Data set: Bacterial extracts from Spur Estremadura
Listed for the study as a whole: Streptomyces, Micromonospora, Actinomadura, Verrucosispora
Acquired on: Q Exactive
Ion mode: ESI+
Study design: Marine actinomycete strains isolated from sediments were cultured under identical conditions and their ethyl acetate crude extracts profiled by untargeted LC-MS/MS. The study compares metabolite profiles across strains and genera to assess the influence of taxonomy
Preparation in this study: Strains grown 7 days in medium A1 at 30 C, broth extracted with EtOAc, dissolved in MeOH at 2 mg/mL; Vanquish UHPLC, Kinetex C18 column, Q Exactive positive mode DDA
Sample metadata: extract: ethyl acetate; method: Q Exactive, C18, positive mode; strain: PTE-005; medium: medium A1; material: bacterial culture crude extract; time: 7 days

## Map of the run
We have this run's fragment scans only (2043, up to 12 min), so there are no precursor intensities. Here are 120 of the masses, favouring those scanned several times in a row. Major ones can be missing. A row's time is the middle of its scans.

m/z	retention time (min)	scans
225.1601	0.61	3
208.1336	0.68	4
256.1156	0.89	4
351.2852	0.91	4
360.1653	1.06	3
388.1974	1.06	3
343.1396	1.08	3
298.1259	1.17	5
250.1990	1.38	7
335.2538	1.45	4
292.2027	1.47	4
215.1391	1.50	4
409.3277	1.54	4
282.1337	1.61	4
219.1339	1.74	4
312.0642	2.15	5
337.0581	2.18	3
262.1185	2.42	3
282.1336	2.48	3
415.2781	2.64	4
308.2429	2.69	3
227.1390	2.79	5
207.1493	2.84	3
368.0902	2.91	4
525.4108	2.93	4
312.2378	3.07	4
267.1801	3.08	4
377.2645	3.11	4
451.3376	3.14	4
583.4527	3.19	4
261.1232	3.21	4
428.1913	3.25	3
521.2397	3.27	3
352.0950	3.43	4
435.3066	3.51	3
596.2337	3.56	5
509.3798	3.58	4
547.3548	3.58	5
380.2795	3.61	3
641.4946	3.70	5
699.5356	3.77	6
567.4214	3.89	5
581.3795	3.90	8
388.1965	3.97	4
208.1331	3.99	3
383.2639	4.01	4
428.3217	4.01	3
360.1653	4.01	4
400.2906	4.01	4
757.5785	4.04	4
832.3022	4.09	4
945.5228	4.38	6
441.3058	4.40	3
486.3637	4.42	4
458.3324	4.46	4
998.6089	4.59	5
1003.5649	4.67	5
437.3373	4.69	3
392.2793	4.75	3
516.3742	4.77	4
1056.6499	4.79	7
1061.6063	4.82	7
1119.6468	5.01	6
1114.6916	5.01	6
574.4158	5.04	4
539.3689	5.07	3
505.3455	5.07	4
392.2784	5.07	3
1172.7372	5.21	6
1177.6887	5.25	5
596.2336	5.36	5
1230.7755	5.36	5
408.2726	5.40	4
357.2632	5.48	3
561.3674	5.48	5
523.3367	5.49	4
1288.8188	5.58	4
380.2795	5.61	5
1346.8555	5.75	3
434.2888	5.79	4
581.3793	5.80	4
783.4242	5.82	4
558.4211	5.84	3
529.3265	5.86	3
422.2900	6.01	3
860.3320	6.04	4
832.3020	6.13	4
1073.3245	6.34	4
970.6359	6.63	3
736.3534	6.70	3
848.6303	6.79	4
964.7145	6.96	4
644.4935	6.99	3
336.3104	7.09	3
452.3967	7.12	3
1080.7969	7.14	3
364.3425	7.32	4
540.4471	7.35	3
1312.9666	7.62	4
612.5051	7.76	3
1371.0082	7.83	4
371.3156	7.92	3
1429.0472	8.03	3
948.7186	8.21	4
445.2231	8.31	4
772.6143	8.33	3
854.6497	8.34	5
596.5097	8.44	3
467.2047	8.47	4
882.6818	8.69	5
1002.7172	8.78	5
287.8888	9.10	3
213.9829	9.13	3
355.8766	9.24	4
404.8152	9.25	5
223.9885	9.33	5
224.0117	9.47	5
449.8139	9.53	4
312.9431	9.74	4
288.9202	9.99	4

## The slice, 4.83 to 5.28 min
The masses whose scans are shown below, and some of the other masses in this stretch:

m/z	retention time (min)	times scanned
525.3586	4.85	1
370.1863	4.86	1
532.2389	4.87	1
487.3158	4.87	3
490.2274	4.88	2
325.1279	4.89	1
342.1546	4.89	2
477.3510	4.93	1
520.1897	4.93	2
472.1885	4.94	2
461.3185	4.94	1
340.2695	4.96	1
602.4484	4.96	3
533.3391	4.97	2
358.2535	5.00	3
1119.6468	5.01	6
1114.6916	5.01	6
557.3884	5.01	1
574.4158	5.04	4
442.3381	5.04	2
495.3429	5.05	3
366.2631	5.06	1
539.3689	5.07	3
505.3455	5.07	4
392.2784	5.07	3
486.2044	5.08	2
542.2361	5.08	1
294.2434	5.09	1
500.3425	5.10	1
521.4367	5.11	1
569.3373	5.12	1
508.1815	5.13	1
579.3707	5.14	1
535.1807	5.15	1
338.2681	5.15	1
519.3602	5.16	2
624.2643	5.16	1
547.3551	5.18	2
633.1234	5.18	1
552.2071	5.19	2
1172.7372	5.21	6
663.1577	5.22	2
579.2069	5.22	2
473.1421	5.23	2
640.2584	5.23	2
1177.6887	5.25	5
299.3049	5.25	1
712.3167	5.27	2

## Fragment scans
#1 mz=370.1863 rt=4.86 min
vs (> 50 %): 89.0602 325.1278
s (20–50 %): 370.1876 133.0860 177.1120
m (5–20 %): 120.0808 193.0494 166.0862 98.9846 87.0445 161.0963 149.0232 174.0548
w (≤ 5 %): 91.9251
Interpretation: Ranked ion formulas (unconfirmed): C18H28NO7+ 0.74. Assuming C18H28NO7+: assigned ions: 325.1278 C16H21O7+, 193.0494 C10H9O4+, 177.1120 C8H17O4+, 174.0548 C10H8NO2+, 166.0862 C9H12NO2+, 161.0963 C11H13O+, 149.0232 C8H5O3+, 133.0860 C6H13O3+, 89.0602 C4H9O2+, 87.0445 C4H7O2+. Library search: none.

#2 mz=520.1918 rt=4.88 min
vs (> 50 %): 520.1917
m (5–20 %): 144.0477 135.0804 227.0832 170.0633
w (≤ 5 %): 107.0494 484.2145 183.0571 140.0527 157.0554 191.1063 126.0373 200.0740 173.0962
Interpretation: By mass alone: 135.0804 C9H11O+, 107.0494 C7H7O+. Ranked ion formulas (unconfirmed): C26H35NO6PS+ 0.08. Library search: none.

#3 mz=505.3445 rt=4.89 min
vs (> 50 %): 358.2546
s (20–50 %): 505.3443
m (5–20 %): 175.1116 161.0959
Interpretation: Ranked ion formulas (unconfirmed): C29H49N2O3S+ 0.27. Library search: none.

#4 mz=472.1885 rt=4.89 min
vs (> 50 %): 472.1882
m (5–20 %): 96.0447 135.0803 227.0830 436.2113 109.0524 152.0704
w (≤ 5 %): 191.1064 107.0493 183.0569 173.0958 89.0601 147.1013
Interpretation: Tentative composition C26H31ClNO5+. (p = 0.58).
Peaks: 472.1882 C26H31ClNO5+ (precursor) | 436.2113 C26H30NO5+ (loss of HCl) | 227.0830 C12H16ClO2+ | 191.1064 C12H15O2+ | 183.0569 C10H12ClO+ | 173.0958 C12H13O+ | 152.0704 C8H10NO2+ | 147.1013 C7H15O3+ | 135.0803 C9H11O+ | 109.0524 C6H7NO+• | 107.0493 C7H7O+ | 96.0447 C5H6NO+

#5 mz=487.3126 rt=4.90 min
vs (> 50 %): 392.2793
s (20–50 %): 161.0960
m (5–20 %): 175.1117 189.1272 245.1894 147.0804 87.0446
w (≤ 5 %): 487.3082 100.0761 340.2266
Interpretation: By mass alone: 87.0446 C4H7O2+. Ranked ion formulas (unconfirmed): C23H43N4O7+ 0.09. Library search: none.

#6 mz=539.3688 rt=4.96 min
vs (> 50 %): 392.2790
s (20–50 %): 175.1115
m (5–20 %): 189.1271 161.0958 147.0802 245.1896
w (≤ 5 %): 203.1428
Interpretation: Ranked ion formulas (unconfirmed): C29H51N2O7+ 0.71. Assuming C29H51N2O7+: fragments: 392.2790 C23H38NO4+, 245.1896 C17H25O+, 203.1428 C14H19O+, 189.1271 C13H17O+, 175.1115 C12H15O+, 161.0958 C11H13O+, 147.0802 C10H11O+. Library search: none.

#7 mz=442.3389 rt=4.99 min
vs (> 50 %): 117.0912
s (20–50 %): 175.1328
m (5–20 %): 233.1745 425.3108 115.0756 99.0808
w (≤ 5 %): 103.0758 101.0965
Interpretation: [M+NH4]+ of C21H44O8, probably PPG (7), CC(O)COC(C)COC(C)COC(C)COC(C)COC(C)COC(C)CO. (p = 0.76). Likely class: Organooxygen compounds.
Structure candidates for C21H44O8 [M+NH4]+, most likely first: 0.76 PPG (7), CC(O)COC(C)COC(C)COC(C)COC(C)COC(C)COC(C)CO | 0.04 CC(O)COCC(C)OCC(C)OCC(C)OCC(C)OCC(C)OCC(C)O | 0.20 other
Peaks: 425.3108 C21H45O8+ (loss of NH3) | 233.1745 C12H25O4+ | 175.1328 C9H19O3+ | 117.0912 C6H13O2+ | 115.0756 C6H11O2+ | 103.0758 C5H11O2+ (*C(C)OCC(C)O) | 101.0965 C6H13O+ | 99.0808 C6H11O+

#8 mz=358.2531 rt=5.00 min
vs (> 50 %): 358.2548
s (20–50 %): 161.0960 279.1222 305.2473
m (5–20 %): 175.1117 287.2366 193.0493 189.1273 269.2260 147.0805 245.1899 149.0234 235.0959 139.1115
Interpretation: By mass alone: 139.1115 C9H15O+. Formula: undetermined. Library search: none.

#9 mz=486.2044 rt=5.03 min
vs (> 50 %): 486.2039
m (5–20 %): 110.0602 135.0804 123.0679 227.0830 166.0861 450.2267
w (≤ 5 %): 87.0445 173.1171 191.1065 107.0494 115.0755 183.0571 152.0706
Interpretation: By mass alone: 173.1171 C9H17O3+, 152.0706 C8H10NO2+, 135.0804 C9H11O+, 115.0755 C6H11O2+, 110.0602 C6H8NO+, 107.0494 C7H7O+, 87.0445 C4H7O2+. Ranked ion formulas (unconfirmed): C26H33NO6P+ 0.14. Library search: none.

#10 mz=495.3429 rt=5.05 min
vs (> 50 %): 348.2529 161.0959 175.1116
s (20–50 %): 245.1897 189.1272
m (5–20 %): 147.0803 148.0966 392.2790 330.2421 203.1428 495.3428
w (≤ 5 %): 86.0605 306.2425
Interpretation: Ranked ion formulas (unconfirmed): C27H47N2O6+ 0.77. Assuming C27H47N2O6+: fragment formulas: 392.2790 C23H38NO4+, 348.2529 C21H34NO3+, 330.2421 C21H32NO2+, 306.2425 C19H32NO2+, 245.1897 C17H25O+, 203.1428 C14H19O+, 189.1272 C13H17O+, 175.1116 C12H15O+, 161.0959 C11H13O+, 148.0966 C6H14NO3+, 147.0803 C10H11O+, 86.0605 C4H8NO+. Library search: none.

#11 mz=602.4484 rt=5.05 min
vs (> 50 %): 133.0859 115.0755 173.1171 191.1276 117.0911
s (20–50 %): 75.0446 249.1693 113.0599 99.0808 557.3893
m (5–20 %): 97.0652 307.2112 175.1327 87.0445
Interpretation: Tentative composition C29H64NO11+. (p = 0.53).
Peaks: 557.3893 C27H57O11+ (loss of C2H7N) | 307.2112 C15H31O6+ | 249.1693 C12H25O5+ | 191.1276 C9H19O4+ | 175.1327 C9H19O3+ | 173.1171 C9H17O3+ | 133.0859 C6H13O3+ | 117.0911 C6H13O2+ | 115.0755 C6H11O2+ | 113.0599 C6H9O2+ | 99.0808 C6H11O+ | 97.0652 C6H9O+ | 87.0445 C4H7O2+ | 75.0446 C3H7O2+

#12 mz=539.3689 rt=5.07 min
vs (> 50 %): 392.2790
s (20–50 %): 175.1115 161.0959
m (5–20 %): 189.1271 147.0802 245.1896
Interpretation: Ranked ion formulas (unconfirmed): C29H51N2O7+ 0.67. Assuming C29H51N2O7+: assigned ions: 392.2790 C23H38NO4+, 245.1896 C17H25O+, 189.1271 C13H17O+, 175.1115 C12H15O+, 161.0959 C11H13O+, 147.0802 C10H11O+. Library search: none.

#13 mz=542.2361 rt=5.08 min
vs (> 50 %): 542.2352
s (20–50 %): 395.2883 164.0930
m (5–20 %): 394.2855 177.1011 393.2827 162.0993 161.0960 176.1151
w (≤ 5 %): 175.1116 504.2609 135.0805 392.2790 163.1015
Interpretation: By mass alone: 164.0930 C7H10N5+, 135.0805 C9H11O+. Formula: undetermined. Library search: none.

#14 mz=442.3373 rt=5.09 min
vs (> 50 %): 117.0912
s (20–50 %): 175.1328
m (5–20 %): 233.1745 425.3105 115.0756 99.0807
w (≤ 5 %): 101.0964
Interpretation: [M+NH4]+ of C21H44O8, probably PPG (7), CC(O)COC(C)COC(C)COC(C)COC(C)COC(C)COC(C)CO. (p = 0.76). Likely class: Organooxygen compounds.
Structure candidates for C21H44O8 [M+NH4]+, most likely first: 0.76 PPG (7), CC(O)COC(C)COC(C)COC(C)COC(C)COC(C)COC(C)CO | 0.04 CC(O)COCC(C)OCC(C)OCC(C)OCC(C)OCC(C)OCC(C)O | 0.20 other
Peaks: 425.3105 C21H45O8+ (loss of NH3) | 233.1745 C12H25O4+ | 175.1328 C9H19O3+ | 117.0912 C6H13O2+ | 115.0756 C6H11O2+ | 101.0964 C6H13O+ | 99.0807 C6H11O+

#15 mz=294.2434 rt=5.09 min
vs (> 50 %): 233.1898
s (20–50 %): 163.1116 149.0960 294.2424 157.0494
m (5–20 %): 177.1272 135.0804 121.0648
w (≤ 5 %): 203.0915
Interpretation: Composition C18H32NO2+; not identified further. (p = 1.00).
Peaks: 294.2424 C18H32NO2+ (precursor) | 233.1898 C16H25O+ (loss of C2H7NO) | 177.1272 C12H17O+ | 163.1116 C11H15O+ | 149.0960 C10H13O+ | 135.0804 C9H11O+ | 121.0648 C8H9O+

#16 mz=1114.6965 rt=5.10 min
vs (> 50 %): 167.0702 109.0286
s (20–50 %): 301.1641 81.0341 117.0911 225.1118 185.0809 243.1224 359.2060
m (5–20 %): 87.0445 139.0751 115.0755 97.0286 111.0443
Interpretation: By mass alone: 117.0911 C6H13O2+, 115.0755 C6H11O2+, 111.0443 C6H7O2+, 109.0286 C6H5O2+, 97.0286 C5H5O2+, 87.0445 C4H7O2+, 81.0341 C5H5O+. Formula: undetermined. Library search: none.

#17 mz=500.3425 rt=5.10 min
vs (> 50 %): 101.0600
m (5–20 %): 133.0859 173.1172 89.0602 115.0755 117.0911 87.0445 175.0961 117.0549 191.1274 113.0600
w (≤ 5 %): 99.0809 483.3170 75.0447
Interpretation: Ion C23H50NO10+, likely [M+NH4]+ of C23H46O10; structure open. (p = 0.97).
Peaks: 483.3170 C23H47O10+ (loss of NH3) | 191.1274 C9H19O4+ | 175.0961 C8H15O4+ | 173.1172 C9H17O3+ | 133.0859 C6H13O3+ | 117.0911 C6H13O2+ | 117.0549 C5H9O3+ | 115.0755 C6H11O2+ | 113.0600 C6H9O2+ | 101.0600 C5H9O2+ | 99.0809 C6H11O+ | 89.0602 C4H9O2+ | 87.0445 C4H7O2+ | 75.0447 C3H7O2+

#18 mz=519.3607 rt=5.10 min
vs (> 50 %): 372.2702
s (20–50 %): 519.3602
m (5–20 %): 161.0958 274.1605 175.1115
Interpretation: Ranked ion formulas (unconfirmed): C30H51N2O3S+ 0.16. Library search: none.

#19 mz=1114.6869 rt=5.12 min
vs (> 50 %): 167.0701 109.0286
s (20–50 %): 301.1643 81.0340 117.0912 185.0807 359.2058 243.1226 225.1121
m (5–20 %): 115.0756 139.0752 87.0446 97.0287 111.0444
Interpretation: By mass alone: 117.0912 C6H13O2+, 115.0756 C6H11O2+, 111.0444 C6H7O2+, 109.0286 C6H5O2+, 97.0287 C5H5O2+, 87.0446 C4H7O2+, 81.0340 C5H5O+. Formula: undetermined. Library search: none.

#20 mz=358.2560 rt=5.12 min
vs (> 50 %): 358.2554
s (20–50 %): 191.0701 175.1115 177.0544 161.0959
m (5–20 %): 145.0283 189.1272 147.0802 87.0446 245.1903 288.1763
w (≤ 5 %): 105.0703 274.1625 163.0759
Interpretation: By mass alone: 105.0703 C8H9+, 87.0446 C4H7O2+. Ranked ion formulas (unconfirmed): C17H37NNaO5+ 0.08. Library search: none.

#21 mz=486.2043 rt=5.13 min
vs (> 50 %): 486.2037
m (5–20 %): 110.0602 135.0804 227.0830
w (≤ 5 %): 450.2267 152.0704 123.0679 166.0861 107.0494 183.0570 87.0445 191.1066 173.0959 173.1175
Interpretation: By mass alone: 173.1175 C9H17O3+, 152.0704 C8H10NO2+, 135.0804 C9H11O+, 110.0602 C6H8NO+, 107.0494 C7H7O+, 87.0445 C4H7O2+. Ranked ion formulas (unconfirmed): C26H33NO6P+ 0.45. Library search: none.

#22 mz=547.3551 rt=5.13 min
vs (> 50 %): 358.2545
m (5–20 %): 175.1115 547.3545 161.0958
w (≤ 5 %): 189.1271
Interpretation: Ranked ion formulas (unconfirmed): C31H51N2O4S+ 0.17. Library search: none.

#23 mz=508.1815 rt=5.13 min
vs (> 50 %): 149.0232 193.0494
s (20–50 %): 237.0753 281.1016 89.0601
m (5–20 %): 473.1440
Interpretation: Ion C24H30NO11+, likely [M+NH4]+ of C24H26O11; structure open. (p = 1.00). Likely class: Carboxylic acids and derivatives.
Peaks: 473.1440 C24H25O10+ (loss of H2O + NH3) | 281.1016 C14H17O6+ | 237.0753 C12H13O5+ | 193.0494 C10H9O4+ | 149.0232 C8H5O3+ | 89.0601 C4H9O2+

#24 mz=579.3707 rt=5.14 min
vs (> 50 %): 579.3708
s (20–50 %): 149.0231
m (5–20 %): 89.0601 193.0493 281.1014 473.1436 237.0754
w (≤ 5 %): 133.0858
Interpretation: Ion C27H56NaO11+, likely [M+Na]+ of C27H56O11; structure open. Another ion of the same compound would help confirm this. (p = 0.87).
Peaks: 579.3708 C27H56NaO11+ (precursor) | 237.0754 C12H13O5+ | 193.0493 C10H9O4+ | 149.0231 C8H5O3+ | 133.0858 C6H13O3+ | 89.0601 C4H9O2+

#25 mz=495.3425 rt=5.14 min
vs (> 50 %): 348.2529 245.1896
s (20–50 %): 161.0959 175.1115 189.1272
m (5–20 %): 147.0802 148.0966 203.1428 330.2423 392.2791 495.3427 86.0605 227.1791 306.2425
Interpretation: Tentative composition C25H48N2NaO6+. Another ion of the same compound would help confirm this. (p = 0.51).
Peaks: 495.3427 C25H48N2NaO6+ (precursor) | 392.2791 C23H38NO4+ | 306.2425 C19H32NO2+ | 245.1896 C17H25O+ | 227.1791 C17H23+ | 203.1428 C14H19O+ | 189.1272 C13H17O+ | 175.1115 C12H15O+ | 161.0959 C11H13O+ | 148.0966 C6H14NO3+ | 147.0802 C10H11O+ | 86.0605 C4H8NO+

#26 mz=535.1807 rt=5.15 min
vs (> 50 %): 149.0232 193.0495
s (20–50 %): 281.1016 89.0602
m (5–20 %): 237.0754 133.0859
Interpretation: Composition C26H31O12+; not identified further. (p = 0.99). Likely class: Carboxylic acids and derivatives.
Peaks: 281.1016 C14H17O6+ | 237.0754 C12H13O5+ | 193.0495 C10H9O4+ | 149.0232 C8H5O3+ | 133.0859 C6H13O3+ | 89.0602 C4H9O2+

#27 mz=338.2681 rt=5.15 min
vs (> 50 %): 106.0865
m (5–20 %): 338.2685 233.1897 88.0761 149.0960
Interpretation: Ion C20H36NO3+, likely [M+H]+ of C20H35NO3; structure open. (p = 0.99).
Structure candidates for C20H35NO3 [M+H]+, most likely first: 0.21 2-[[bis(2-hydroxyethyl)amino]methyl]-4-nonylphenol, CCCCCCCCCc1ccc(O)c(CN(CCO)CCO)c1 | 0.79 other
Peaks: 338.2685 C20H36NO3+ (precursor) | 233.1897 C16H25O+ | 149.0960 C10H13O+ | 106.0865 C4H12NO2+ | 88.0761 C4H10NO+

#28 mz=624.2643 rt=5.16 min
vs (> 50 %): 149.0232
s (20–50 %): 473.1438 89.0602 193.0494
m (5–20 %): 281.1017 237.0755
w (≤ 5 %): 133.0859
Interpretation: Ion C30H42NO13+, likely [M+NH4]+ of C30H38O13; structure open. (p = 0.85).
Peaks: 281.1017 C14H17O6+ | 237.0755 C12H13O5+ | 193.0494 C10H9O4+ | 149.0232 C8H5O3+ | 133.0859 C6H13O3+ | 89.0602 C4H9O2+

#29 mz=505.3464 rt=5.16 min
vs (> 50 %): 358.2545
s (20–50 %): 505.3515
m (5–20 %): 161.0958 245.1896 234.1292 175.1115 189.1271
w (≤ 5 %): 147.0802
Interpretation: Ranked ion formulas (unconfirmed): C29H49N2O3S+ 0.23. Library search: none.

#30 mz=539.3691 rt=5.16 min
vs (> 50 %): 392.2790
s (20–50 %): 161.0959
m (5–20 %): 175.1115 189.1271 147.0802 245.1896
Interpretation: Ranked ion formulas (unconfirmed): C29H51N2O7+ 0.76. Assuming C29H51N2O7+: assigned product ions: 392.2790 C23H38NO4+, 245.1896 C17H25O+, 189.1271 C13H17O+, 175.1115 C12H15O+, 161.0959 C11H13O+, 147.0802 C10H11O+. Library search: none.

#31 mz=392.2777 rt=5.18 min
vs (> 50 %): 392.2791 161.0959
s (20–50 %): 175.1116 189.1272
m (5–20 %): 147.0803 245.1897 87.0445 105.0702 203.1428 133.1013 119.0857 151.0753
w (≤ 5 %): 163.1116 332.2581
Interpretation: By mass alone: 163.1116 C11H15O+, 133.1013 C10H13+, 119.0857 C9H11+, 105.0702 C8H9+, 87.0445 C4H7O2+. Formula: undetermined. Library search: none. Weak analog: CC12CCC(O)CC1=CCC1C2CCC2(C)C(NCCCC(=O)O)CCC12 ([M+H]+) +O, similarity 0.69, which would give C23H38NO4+.

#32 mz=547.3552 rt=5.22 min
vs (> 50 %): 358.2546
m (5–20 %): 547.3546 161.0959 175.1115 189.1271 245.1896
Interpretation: By mass alone: 161.0959 C11H13O+. Ranked ion formulas (unconfirmed): C31H51N2O4S+ 0.17. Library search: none.

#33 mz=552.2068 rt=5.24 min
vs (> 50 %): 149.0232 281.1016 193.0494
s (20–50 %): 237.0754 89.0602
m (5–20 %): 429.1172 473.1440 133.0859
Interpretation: Ion C26H34NO12+, likely [M+NH4]+ of C26H30O12; structure open. (p = 0.99). Likely class: Carboxylic acids and derivatives.
Peaks: 473.1440 C24H25O10+ | 281.1016 C14H17O6+ | 237.0754 C12H13O5+ | 193.0494 C10H9O4+ | 149.0232 C8H5O3+ | 133.0859 C6H13O3+ | 89.0602 C4H9O2+

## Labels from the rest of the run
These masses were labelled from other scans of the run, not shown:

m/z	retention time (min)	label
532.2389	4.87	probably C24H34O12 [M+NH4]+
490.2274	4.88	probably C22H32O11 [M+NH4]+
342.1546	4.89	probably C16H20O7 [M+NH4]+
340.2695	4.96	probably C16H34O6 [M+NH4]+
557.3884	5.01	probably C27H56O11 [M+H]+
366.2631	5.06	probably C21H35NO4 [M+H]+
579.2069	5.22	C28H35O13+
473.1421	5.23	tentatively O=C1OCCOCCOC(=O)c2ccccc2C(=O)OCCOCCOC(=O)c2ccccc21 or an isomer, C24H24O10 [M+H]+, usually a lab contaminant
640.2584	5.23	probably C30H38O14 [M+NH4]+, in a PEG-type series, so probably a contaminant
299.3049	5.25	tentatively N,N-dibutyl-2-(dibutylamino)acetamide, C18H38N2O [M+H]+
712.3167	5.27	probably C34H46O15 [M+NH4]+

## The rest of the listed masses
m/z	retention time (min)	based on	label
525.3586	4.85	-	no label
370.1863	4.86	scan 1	no label
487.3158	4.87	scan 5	no label
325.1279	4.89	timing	probably [M+H]+ of the molecule that gives 342.1546 (C16H20O7)
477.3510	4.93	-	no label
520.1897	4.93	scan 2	no label
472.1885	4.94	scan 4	tentatively C26H31ClNO5+
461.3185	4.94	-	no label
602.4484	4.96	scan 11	tentatively C29H64NO11+
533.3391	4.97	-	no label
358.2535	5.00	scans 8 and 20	no label
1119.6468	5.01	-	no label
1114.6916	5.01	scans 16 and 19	no label
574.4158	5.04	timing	probably [M+NH4]+ of the molecule that gives 557.3884 (C27H56O11)
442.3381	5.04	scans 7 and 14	likely PPG (7), C21H44O8 [M+NH4]+, usually a lab contaminant
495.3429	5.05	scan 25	tentatively C25H48N2NaO6+
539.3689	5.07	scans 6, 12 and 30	no label
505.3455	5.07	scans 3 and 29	no label
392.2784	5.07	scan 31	no label
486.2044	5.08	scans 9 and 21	no label
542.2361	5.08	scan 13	no label
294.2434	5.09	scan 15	C18H32NO2+
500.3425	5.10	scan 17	probably C23H46O10 [M+NH4]+
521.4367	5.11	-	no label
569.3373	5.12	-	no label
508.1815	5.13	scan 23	probably C24H26O11 [M+NH4]+, in a PEG-type series, so probably a contaminant
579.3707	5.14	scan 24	probably C27H56O11 [M+Na]+
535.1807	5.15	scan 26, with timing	probably [M+H]+ of the molecule that gives 552.2071 (C26H30O12), in a PEG-type series, so probably a contaminant
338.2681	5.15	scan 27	probably C20H35NO3 [M+H]+
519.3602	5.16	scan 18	no label
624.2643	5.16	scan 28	probably C30H38O13 [M+NH4]+
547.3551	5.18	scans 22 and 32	no label
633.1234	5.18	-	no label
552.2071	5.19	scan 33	probably C26H30O12 [M+NH4]+, in a PEG-type series, so probably a contaminant
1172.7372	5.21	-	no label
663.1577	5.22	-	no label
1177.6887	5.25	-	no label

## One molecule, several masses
- At 4.89 min, 2 masses probably come from one molecule, C16H20O7: 342.1546 [M+NH4]+ and 325.1279 [M+H]+.
- At 5.01 min, 2 masses probably come from one molecule, C27H56O11: 557.3884 [M+H]+ and 574.4158 [M+NH4]+.
- At 5.19 min, 2 masses probably come from one molecule, C26H30O12, in a PEG-type series, so probably a contaminant: 552.2071 [M+NH4]+ and 535.1807 [M+H]+.